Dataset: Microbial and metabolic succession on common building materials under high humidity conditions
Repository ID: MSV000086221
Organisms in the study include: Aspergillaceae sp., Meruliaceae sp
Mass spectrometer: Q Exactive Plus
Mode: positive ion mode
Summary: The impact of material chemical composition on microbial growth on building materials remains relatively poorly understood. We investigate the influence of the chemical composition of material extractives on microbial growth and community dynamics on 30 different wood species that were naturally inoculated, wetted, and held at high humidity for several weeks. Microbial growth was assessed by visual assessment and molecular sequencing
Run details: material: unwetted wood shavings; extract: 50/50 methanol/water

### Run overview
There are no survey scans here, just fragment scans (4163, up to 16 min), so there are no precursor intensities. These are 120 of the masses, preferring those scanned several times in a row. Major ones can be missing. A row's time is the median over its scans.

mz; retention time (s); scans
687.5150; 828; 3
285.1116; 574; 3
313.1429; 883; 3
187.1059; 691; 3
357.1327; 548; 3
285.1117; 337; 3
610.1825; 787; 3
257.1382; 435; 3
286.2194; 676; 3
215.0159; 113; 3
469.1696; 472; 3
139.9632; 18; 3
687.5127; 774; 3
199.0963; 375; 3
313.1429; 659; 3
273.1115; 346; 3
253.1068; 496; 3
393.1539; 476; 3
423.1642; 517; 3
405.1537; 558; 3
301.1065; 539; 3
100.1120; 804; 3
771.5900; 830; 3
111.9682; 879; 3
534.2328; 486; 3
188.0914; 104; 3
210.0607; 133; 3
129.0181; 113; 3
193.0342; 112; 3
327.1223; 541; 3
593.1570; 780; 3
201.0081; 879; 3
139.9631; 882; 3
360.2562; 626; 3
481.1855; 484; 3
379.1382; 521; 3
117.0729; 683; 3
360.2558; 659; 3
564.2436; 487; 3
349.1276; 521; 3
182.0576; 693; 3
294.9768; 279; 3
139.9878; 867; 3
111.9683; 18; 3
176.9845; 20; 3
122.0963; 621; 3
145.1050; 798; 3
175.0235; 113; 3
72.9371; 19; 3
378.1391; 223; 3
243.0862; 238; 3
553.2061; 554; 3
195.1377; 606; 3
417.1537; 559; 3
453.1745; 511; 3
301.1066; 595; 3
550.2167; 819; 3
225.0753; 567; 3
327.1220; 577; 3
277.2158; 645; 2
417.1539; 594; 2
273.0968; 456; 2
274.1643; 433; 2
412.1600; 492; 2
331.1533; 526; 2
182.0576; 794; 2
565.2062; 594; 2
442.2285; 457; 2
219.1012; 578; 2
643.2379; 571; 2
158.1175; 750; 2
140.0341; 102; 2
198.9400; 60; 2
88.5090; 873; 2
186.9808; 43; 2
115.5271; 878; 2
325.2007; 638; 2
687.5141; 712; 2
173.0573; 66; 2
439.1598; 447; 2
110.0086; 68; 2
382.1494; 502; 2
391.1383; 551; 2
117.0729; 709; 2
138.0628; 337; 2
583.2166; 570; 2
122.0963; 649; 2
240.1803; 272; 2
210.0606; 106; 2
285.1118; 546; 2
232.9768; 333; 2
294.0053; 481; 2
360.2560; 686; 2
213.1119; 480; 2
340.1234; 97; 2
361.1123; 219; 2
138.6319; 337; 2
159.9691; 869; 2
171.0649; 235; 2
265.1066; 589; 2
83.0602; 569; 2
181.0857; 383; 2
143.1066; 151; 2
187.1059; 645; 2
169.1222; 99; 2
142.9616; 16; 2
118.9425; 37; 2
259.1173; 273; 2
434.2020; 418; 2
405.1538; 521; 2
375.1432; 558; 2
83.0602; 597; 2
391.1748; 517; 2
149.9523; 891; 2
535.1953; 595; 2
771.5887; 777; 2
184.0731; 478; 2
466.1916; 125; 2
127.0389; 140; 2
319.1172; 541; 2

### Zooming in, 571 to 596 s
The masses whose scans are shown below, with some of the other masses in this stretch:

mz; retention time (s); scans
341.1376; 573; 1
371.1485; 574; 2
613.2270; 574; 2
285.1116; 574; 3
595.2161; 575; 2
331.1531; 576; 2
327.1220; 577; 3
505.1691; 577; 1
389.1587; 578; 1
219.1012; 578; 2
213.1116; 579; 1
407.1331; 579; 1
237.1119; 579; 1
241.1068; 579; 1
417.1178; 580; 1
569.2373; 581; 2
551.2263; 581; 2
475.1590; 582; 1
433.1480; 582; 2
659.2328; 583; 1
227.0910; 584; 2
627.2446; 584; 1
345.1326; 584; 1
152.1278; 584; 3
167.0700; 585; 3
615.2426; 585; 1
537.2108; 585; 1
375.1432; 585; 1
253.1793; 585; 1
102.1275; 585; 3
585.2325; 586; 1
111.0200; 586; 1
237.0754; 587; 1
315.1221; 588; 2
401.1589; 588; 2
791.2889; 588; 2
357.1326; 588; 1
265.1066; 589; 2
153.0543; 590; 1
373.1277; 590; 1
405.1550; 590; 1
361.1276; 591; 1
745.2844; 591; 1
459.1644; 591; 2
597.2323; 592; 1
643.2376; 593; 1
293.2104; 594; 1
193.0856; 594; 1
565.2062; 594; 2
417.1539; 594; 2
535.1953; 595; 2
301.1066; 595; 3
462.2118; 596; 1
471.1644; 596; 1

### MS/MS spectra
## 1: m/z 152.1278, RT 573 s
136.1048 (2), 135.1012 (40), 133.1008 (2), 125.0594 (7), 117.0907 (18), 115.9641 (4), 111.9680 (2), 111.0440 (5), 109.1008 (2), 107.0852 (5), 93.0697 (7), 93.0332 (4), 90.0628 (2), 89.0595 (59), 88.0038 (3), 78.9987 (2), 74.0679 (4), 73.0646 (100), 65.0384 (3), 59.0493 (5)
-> Tentatively 2-(2-Ethoxyethoxy)ethanol, CCOCCOCCO (C6H14O3, [M+NH4]+).
Peak formulas, by exact mass:
59.0493 C3H7O+
73.0646 C4H9O+
89.0595 C4H9O2+
117.0907 C6H13O2+ loss of H2O + NH3
135.1012 C6H15O3+ loss of NH3
Chance of each structure for C6H14O3 [M+NH4]+:
2-(2-Ethoxyethoxy)ethanol, CCOCCOCCO, p=0.54
not listed, p=0.46

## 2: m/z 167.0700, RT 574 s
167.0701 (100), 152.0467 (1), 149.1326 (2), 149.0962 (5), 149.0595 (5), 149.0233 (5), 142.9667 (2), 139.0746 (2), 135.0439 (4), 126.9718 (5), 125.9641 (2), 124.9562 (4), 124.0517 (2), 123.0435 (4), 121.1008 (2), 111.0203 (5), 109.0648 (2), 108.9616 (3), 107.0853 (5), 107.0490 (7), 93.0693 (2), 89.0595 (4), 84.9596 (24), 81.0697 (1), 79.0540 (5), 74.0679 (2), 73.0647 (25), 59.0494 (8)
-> C9H11O3+; most likely C9H10O3 as [M+H]+. No structure assigned.

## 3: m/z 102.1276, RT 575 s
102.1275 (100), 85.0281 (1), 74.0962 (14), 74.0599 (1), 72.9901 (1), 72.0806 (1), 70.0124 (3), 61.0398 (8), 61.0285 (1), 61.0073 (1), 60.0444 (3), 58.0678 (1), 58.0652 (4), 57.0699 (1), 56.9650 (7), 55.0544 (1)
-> Tentatively Triethylamine, CCN(CC)CC (C6H15N, [M+H]+).

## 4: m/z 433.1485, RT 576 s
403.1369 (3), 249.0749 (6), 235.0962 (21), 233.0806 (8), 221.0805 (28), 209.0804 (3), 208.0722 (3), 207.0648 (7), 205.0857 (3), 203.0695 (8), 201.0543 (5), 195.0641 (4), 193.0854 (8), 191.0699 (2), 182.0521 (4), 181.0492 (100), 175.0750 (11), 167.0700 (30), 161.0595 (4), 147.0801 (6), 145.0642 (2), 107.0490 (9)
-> Composition C22H25O9+; not identified further.
Peak formulas, by exact mass:
107.0490 C7H7O+
147.0801 C10H11O+
167.0700 C9H11O3+
175.0750 C11H11O2+
181.0492 C9H9O4+
193.0854 C11H13O3+
201.0543 C12H9O3+
203.0695 C12H11O3+
207.0648 C11H11O4+
221.0805 C12H13O4+
233.0806 C13H13O4+
235.0962 C13H15O4+ loss of C9H10O5
249.0749 C13H13O5+ loss of C9H12O4

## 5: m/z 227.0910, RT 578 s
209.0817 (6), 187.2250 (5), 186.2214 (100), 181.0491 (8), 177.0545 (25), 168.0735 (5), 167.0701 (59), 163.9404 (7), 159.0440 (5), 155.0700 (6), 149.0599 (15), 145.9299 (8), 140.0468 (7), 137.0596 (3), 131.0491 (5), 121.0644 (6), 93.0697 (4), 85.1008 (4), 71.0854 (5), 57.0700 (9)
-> C11H15O5+; most likely C11H14O5 as [M+H]+. No structure assigned. Some main peaks are unassigned, so the spectrum may be mixed.

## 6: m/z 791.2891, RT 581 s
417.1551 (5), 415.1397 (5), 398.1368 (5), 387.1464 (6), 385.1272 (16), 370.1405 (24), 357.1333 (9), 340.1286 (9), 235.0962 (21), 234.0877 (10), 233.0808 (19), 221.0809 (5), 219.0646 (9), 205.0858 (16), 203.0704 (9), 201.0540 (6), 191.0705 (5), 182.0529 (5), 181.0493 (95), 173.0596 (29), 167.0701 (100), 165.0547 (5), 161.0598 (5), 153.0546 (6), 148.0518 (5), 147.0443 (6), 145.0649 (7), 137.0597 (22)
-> Ion formula probably C42H47O15+.
Peak formulas, by exact mass:
137.0597 C8H9O2+
145.0649 C10H9O+
147.0443 C9H7O2+
153.0546 C8H9O3+
161.0598 C10H9O2+
165.0547 C9H9O3+
167.0701 C9H11O3+
173.0596 C11H9O2+
181.0493 C9H9O4+
191.0705 C11H11O3+
201.0540 C12H9O3+
203.0704 C12H11O3+
205.0858 C12H13O3+
219.0646 C12H11O4+
221.0809 C12H13O4+
233.0808 C13H13O4+
235.0962 C13H15O4+
357.1333 C20H21O6+
370.1405 C21H22O6+•
385.1272 C21H21O7+
415.1397 C22H23O8+
417.1551 C22H25O8+

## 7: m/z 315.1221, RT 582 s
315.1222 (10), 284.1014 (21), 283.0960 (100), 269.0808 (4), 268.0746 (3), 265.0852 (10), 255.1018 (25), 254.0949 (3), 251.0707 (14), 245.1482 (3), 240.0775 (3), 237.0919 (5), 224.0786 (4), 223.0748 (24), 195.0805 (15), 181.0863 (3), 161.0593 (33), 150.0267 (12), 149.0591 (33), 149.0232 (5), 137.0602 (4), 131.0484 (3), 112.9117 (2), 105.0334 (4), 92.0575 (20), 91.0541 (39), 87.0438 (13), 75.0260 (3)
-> C18H19O5+; most likely C18H18O5 as [M+H]+. No structure assigned.
Peak formulas, by exact mass:
87.0438 C4H7O2+
91.0541 C7H7+
105.0334 C7H5O+
137.0602 C8H9O2+ loss of C10H10O3
149.0232 C8H5O3+ loss of C10H14O2
149.0591 C9H9O2+ loss of C9H10O3
161.0593 C10H9O2+ loss of C8H10O3
195.0805 C14H11O+ loss of C4H8O4
223.0748 C15H11O2+ loss of C3H8O3
251.0707 C16H11O3+
255.1018 C16H15O3+ loss of C2H4O2
265.0852 C17H13O3+
283.0960 C17H15O4+ loss of CH4O
315.1222 C18H19O5+ (precursor)

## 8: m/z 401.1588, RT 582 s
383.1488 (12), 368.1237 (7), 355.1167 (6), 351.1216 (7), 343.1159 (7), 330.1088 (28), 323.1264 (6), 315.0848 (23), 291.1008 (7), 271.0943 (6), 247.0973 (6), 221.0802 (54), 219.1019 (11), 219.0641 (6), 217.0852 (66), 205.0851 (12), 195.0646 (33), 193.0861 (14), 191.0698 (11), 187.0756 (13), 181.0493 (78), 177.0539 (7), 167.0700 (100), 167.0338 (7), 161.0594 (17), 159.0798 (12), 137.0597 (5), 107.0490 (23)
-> Composition C22H25O7+; not identified further.
Peak formulas, by exact mass:
107.0490 C7H7O+
137.0597 C8H9O2+
159.0798 C11H11O+
161.0594 C10H9O2+
167.0338 C8H7O4+
167.0700 C9H11O3+
177.0539 C10H9O3+
181.0493 C9H9O4+
187.0756 C12H11O2+
191.0698 C11H11O3+
193.0861 C11H13O3+
195.0646 C10H11O4+
205.0851 C12H13O3+ loss of C10H12O4
217.0852 C13H13O3+ loss of C9H12O4
219.0641 C12H11O4+ loss of C10H14O3
219.1019 C13H15O3+ loss of C9H10O4
221.0802 C12H13O4+ loss of C10H12O3
247.0973 C14H15O4+ loss of C8H10O3
291.1008 C19H15O3+
315.0848 C17H15O6+ loss of C5H10O
323.1264 C20H19O4+ loss of C2H6O3
330.1088 C18H18O6+•
343.1159 C19H19O6+ loss of C3H6O
351.1216 C21H19O5+
355.1167 C20H19O6+ loss of C2H6O
383.1488 C22H23O6+ loss of H2O

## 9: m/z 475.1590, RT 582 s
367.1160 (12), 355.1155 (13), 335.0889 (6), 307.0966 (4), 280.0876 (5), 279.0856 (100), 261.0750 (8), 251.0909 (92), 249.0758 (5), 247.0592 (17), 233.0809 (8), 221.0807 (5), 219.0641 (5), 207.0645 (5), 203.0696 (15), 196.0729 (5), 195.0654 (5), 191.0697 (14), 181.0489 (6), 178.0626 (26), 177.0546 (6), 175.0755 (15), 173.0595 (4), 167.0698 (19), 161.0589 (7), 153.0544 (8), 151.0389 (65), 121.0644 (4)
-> Ion formula probably C24H27O10+.
Peak formulas, by exact mass:
121.0644 C8H9O+
151.0389 C8H7O3+
153.0544 C8H9O3+
161.0589 C10H9O2+
167.0698 C9H11O3+
173.0595 C11H9O2+
175.0755 C11H11O2+
177.0546 C10H9O3+
178.0626 C10H10O3+•
181.0489 C9H9O4+
191.0697 C11H11O3+
195.0654 C10H11O4+
203.0696 C12H11O3+
207.0645 C11H11O4+
219.0641 C12H11O4+
221.0807 C12H13O4+
233.0809 C13H13O4+
247.0592 C13H11O5+
249.0758 C13H13O5+
251.0909 C13H15O5+
261.0750 C14H13O5+
279.0856 C14H15O6+ loss of C10H12O4
307.0966 C19H15O4+ loss of C5H12O6
367.1160 C21H19O6+ loss of C3H8O4

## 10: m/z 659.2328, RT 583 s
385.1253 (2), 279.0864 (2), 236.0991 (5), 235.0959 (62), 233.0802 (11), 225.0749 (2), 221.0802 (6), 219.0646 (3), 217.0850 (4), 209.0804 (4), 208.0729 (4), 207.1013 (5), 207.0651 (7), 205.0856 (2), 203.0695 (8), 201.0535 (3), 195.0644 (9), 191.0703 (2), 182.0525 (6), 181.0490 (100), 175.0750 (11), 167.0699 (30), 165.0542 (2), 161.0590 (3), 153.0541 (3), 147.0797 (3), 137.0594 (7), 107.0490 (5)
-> Composition C33H39O14+; not identified further. Class: Furanoid lignans.
Peak formulas, by exact mass:
107.0490 C7H7O+
137.0594 C8H9O2+
167.0699 C9H11O3+
175.0750 C11H11O2+
181.0490 C9H9O4+
195.0644 C10H11O4+
203.0695 C12H11O3+
207.0651 C11H11O4+
207.1013 C12H15O3+
209.0804 C11H13O4+
221.0802 C12H13O4+
233.0802 C13H13O4+
235.0959 C13H15O4+

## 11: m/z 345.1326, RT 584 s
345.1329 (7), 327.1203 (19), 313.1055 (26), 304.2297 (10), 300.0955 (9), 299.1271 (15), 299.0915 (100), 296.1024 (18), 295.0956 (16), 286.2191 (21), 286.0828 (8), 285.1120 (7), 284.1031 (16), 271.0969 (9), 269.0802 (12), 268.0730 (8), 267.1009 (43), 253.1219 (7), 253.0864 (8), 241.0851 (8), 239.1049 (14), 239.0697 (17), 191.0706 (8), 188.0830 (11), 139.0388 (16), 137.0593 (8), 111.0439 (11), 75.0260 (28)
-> C19H21O6+; most likely C19H20O6 as [M+H]+. No structure assigned.
Peak formulas, by exact mass:
111.0439 C6H7O2+
137.0593 C8H9O2+
139.0388 C7H7O3+
188.0830 C12H12O2+•
191.0706 C11H11O3+ loss of C8H10O3
239.0697 C15H11O3+ loss of C4H10O3
241.0851 C15H13O3+ loss of C4H8O3
253.0864 C16H13O3+ loss of C3H8O3
253.1219 C17H17O2+ loss of C2H4O4
267.1009 C17H15O3+ loss of C2H6O3
269.0802 C16H13O4+ loss of C3H8O2
271.0969 C16H15O4+ loss of C3H6O2
284.1031 C17H16O4+•
285.1120 C17H17O4+ loss of C2H4O2
295.0956 C18H15O4+
299.0915 C17H15O5+ loss of C2H6O
299.1271 C18H19O4+ loss of CH2O2
313.1055 C18H17O5+ loss of CH4O
345.1329 C19H21O6+ (precursor)

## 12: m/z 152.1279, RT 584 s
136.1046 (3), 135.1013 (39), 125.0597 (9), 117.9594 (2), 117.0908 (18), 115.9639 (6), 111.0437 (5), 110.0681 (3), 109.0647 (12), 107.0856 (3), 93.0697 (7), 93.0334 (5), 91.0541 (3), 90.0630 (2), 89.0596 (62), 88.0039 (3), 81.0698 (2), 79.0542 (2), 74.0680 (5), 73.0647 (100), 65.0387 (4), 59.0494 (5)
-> Tentatively 2-(2-Ethoxyethoxy)ethanol, CCOCCOCCO (C6H14O3, [M+NH4]+).
Peak formulas, by exact mass:
59.0494 C3H7O+
73.0647 C4H9O+
89.0596 C4H9O2+
117.0908 C6H13O2+ loss of H2O + NH3
135.1013 C6H15O3+ loss of NH3
Chance of each structure for C6H14O3 [M+NH4]+:
2-(2-Ethoxyethoxy)ethanol, CCOCCOCCO, p=0.54
not listed, p=0.46

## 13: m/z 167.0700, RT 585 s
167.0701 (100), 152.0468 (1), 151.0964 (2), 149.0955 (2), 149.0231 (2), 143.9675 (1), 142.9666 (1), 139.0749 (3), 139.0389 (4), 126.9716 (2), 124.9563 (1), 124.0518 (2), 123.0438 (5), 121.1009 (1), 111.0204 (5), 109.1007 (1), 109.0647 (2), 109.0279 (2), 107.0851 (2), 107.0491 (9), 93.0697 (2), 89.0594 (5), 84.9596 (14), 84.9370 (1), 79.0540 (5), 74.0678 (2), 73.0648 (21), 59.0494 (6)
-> Ion formula probably C9H11O3+. Possibly formed in the source.

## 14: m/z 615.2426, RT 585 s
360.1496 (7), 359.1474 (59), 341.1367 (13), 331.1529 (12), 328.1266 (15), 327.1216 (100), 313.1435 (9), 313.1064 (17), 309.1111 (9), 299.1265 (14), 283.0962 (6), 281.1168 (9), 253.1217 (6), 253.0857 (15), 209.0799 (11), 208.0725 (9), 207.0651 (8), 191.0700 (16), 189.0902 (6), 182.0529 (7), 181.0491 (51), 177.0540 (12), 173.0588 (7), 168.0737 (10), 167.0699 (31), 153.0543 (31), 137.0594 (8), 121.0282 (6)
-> C32H39O12+; most likely C32H38O12 as [M+H]+. No structure assigned.
Peak formulas, by exact mass:
121.0282 C7H5O2+
137.0594 C8H9O2+
153.0543 C8H9O3+
167.0699 C9H11O3+
173.0588 C11H9O2+
177.0540 C10H9O3+
181.0491 C9H9O4+
189.0902 C12H13O2+
191.0700 C11H11O3+
207.0651 C11H11O4+
209.0799 C11H13O4+
253.0857 C16H13O3+
253.1217 C17H17O2+
281.1168 C18H17O3+
283.0962 C17H15O4+
299.1265 C18H19O4+
309.1111 C19H17O4+
313.1064 C18H17O5+
313.1435 C19H21O4+
327.1216 C19H19O5+
331.1529 C19H23O5+
341.1367 C20H21O5+
359.1474 C20H23O6+

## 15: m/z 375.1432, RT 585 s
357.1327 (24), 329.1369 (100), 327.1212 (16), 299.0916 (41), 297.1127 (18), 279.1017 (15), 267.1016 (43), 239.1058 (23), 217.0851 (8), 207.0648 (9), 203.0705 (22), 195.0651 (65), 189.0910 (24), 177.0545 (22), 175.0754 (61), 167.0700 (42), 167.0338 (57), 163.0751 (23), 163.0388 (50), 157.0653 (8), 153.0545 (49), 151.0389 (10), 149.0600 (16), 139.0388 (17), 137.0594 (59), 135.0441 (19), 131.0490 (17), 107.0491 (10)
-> C20H23O7+; most likely C20H22O7 as [M+H]+. No structure assigned.
Peak formulas, by exact mass:
107.0491 C7H7O+
131.0490 C9H7O+
135.0441 C8H7O2+
137.0594 C8H9O2+
139.0388 C7H7O3+
149.0600 C9H9O2+
151.0389 C8H7O3+
153.0545 C8H9O3+
157.0653 C11H9O+
163.0388 C9H7O3+
163.0751 C10H11O2+
167.0338 C8H7O4+
167.0700 C9H11O3+
175.0754 C11H11O2+
177.0545 C10H9O3+ loss of C10H14O4
189.0910 C12H13O2+ loss of C8H10O5
195.0651 C10H11O4+ loss of C10H12O3
203.0705 C12H11O3+ loss of C8H12O4
207.0648 C11H11O4+ loss of C9H12O3
217.0851 C13H13O3+ loss of C7H10O4
239.1058 C16H15O2+ loss of C4H8O5
267.1016 C17H15O3+ loss of C3H8O4
279.1017 C18H15O3+
297.1127 C18H17O4+ loss of C2H6O3
299.0916 C17H15O5+ loss of C3H8O2
327.1212 C19H19O5+ loss of CH4O2
329.1369 C19H21O5+ loss of CH2O2
357.1327 C20H21O6+ loss of H2O
Chance of each structure for C20H22O7 [M+H]+:
Nortrachelogenin, COc1cc(CC2COC(=O)C2(O)Cc2ccc(O)c(OC)c2)ccc1O, p=0.19
thujaplicatin, COc1cc(CC2COC(=O)C2Cc2cc(O)c(O)c(OC)c2)ccc1O, p=0.03
not listed, p=0.78

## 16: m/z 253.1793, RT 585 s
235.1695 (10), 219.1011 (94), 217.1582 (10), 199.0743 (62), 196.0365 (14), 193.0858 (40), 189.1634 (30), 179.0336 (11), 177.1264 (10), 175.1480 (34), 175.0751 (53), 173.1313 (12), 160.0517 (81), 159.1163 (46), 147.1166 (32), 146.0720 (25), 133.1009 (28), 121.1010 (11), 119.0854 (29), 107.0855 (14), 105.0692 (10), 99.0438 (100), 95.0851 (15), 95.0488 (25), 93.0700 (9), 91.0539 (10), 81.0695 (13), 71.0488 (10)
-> Composition C15H25O3+; not identified further.
Peak formulas, by exact mass:
71.0488 C4H7O+ loss of C11H18O2
81.0695 C6H9+ loss of C9H16O3
91.0539 C7H7+ loss of C8H18O3
93.0700 C7H9+ loss of C8H16O3
95.0488 C6H7O+ loss of C9H18O2
95.0851 C7H11+ loss of C8H14O3
99.0438 C5H7O2+ loss of C10H18O
105.0692 C8H9+ loss of C7H16O3
107.0855 C8H11+ loss of C7H14O3
119.0854 C9H11+ loss of C6H14O3
121.1010 C9H13+ loss of C6H12O3
133.1009 C10H13+ loss of C5H12O3
147.1166 C11H15+ loss of C4H10O3
159.1163 C12H15+
173.1313 C13H17+
175.1480 C13H19+ loss of C2H6O3
177.1264 C12H17O+ loss of C3H8O2
189.1634 C14H21+ loss of CH2O2 + H2O
217.1582 C15H21O+ loss of 2 H2O
235.1695 C15H23O2+ loss of H2O

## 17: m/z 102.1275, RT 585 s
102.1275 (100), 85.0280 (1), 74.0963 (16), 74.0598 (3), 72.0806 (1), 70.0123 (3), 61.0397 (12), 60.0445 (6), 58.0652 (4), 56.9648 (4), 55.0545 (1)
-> Tentatively Triethylamine, CCN(CC)CC (C6H15N, [M+H]+).

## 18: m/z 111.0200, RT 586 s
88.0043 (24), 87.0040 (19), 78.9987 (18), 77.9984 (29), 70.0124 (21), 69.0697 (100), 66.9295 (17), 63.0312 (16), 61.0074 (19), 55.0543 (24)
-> Not annotated.

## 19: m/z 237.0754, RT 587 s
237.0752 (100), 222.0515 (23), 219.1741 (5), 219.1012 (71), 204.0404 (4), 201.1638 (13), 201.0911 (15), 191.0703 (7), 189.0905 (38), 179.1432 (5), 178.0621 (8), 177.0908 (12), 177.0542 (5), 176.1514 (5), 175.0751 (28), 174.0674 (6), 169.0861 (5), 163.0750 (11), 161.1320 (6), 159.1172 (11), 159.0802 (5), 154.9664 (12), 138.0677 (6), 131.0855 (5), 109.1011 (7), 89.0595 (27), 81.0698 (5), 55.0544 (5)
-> Ion formula probably C12H13O5+.

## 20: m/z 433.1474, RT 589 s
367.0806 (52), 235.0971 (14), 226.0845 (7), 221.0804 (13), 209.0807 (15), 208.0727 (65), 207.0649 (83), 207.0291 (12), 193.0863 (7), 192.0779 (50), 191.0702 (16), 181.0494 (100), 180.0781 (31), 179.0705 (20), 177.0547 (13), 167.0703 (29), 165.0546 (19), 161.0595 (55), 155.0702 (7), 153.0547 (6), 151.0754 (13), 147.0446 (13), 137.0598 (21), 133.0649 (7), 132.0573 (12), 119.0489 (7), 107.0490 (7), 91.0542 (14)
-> C22H25O9+; most likely C22H24O9 as [M+H]+. No structure assigned.
Peak formulas, by exact mass:
91.0542 C7H7+
107.0490 C7H7O+
119.0489 C8H7O+
132.0573 C9H8O+•
133.0649 C9H9O+
137.0598 C8H9O2+
147.0446 C9H7O2+
151.0754 C9H11O2+
153.0547 C8H9O3+
155.0702 C8H11O3+
161.0595 C10H9O2+
165.0546 C9H9O3+
167.0703 C9H11O3+
177.0547 C10H9O3+
179.0705 C10H11O3+
180.0781 C10H12O3+•
181.0494 C9H9O4+
191.0702 C11H11O3+
192.0779 C11H12O3+•
193.0863 C11H13O3+
207.0291 C10H7O5+
207.0649 C11H11O4+
208.0727 C11H12O4+•
209.0807 C11H13O4+
221.0804 C12H13O4+
235.0971 C13H15O4+ loss of C9H10O5
367.0806 C20H15O7+
Chance of each structure for C22H24O9 [M+H]+:
COc1cc(C(=O)C(CO)Oc2c(OC)cc(C=CC=O)cc2OC)cc(OC)c1O (in silico), p=0.16
COc1cc(C(C)=O)ccc1OC(CO)C(=O)c1cc(OC)c(OC(C)=O)c(OC)c1, p=0.06
not listed, p=0.78

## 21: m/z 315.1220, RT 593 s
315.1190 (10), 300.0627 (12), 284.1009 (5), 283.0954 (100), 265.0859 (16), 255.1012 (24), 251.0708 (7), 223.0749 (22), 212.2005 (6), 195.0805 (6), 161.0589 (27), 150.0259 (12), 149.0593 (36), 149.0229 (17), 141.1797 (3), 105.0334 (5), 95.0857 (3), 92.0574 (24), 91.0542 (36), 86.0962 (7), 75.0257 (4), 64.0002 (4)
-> C18H19O5+; most likely C18H18O5 as [M+H]+. No structure assigned.
Peak formulas, by exact mass:
91.0542 C7H7+
105.0334 C7H5O+
149.0229 C8H5O3+ loss of C10H14O2
149.0593 C9H9O2+ loss of C9H10O3
161.0589 C10H9O2+ loss of C8H10O3
195.0805 C14H11O+ loss of C4H8O4
223.0749 C15H11O2+ loss of C3H8O3
251.0708 C16H11O3+
255.1012 C16H15O3+ loss of C2H4O2
265.0859 C17H13O3+
283.0954 C17H15O4+ loss of CH4O
315.1190 C18H19O5+ (precursor)

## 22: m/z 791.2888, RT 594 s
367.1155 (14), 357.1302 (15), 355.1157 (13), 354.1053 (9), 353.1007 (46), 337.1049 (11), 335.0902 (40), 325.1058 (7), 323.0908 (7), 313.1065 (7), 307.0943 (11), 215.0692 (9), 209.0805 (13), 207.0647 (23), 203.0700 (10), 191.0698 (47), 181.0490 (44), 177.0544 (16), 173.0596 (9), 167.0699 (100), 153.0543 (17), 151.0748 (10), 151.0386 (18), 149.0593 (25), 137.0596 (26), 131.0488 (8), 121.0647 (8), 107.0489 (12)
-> Ion formula probably C42H47O15+.
Peak formulas, by exact mass:
107.0489 C7H7O+
121.0647 C8H9O+
131.0488 C9H7O+
137.0596 C8H9O2+
149.0593 C9H9O2+
151.0386 C8H7O3+
151.0748 C9H11O2+
153.0543 C8H9O3+
167.0699 C9H11O3+
173.0596 C11H9O2+
177.0544 C10H9O3+
181.0490 C9H9O4+
191.0698 C11H11O3+
203.0700 C12H11O3+
207.0647 C11H11O4+
209.0805 C11H13O4+
215.0692 C13H11O3+
313.1065 C18H17O5+
323.0908 C19H15O5+
325.1058 C19H17O5+
335.0902 C20H15O5+
353.1007 C20H17O6+
355.1157 C20H19O6+
367.1155 C21H19O6+

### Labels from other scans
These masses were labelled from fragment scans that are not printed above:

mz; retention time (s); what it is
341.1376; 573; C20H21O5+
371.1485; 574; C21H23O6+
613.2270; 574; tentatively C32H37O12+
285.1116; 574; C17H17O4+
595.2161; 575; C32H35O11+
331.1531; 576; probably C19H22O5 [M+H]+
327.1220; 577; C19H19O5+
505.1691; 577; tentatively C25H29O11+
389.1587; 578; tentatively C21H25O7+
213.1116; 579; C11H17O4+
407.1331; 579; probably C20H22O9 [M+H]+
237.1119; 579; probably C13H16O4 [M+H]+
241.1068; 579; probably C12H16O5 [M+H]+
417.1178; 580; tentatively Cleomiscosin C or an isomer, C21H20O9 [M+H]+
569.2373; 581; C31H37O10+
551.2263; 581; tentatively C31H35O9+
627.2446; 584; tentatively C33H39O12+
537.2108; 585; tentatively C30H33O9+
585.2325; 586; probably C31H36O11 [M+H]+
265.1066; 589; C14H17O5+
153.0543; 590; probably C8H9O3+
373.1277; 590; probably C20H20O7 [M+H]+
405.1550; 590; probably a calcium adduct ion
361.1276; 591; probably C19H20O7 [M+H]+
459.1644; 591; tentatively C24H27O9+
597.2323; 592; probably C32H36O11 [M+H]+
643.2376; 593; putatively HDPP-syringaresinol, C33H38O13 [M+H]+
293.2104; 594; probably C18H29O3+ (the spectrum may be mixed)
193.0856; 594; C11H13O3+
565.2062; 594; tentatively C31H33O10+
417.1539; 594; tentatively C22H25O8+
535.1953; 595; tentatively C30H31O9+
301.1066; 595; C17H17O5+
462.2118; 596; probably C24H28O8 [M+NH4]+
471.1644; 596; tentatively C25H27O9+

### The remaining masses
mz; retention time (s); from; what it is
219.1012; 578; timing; probably [M+H-H2O]+ of the molecule that gives 237.1119 (C13H16O4)
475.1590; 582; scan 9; tentatively C24H27O10+
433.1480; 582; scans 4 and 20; probably C22H24O9 [M+H]+
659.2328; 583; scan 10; C33H39O14+
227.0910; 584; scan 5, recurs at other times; probably C11H14O5 [M+H]+ (the spectrum may be mixed) (perhaps background, or a peak's tail)
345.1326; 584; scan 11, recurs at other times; probably C19H20O6 [M+H]+ (perhaps background, or a peak's tail)
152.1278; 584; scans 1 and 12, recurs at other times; tentatively 2-(2-Ethoxyethoxy)ethanol, C6H14O3 [M+NH4]+, usually a lab contaminant (perhaps background, or a peak's tail)
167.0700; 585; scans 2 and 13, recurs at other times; probably C9H10O3 [M+H]+ (perhaps background, or a peak's tail)
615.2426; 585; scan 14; probably C32H38O12 [M+H]+
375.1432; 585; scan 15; probably C20H22O7 [M+H]+
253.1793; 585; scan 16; C15H25O3+
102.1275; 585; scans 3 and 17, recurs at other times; tentatively Triethylamine, C6H15N [M+H]+, usually a lab contaminant (perhaps background, or a peak's tail)
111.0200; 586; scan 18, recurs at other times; unlabelled (perhaps background, or a peak's tail)
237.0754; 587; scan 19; tentatively C12H13O5+
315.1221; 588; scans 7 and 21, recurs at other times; probably C18H18O5 [M+H]+ (perhaps background, or a peak's tail)
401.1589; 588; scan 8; C22H25O7+
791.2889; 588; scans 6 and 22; tentatively C42H47O15+
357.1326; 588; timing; probably [M+H-H2O]+ of the molecule that gives 375.1432 (C20H22O7)
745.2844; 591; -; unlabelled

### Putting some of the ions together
- At 579 s, 2 masses probably come from one molecule, C13H16O4: 237.1119 [M+H]+ and 219.1012 [M+H-H2O]+.
- At 585 s, 2 masses probably come from one molecule, C20H22O7: 375.1432 [M+H]+ and 357.1326 [M+H-H2O]+.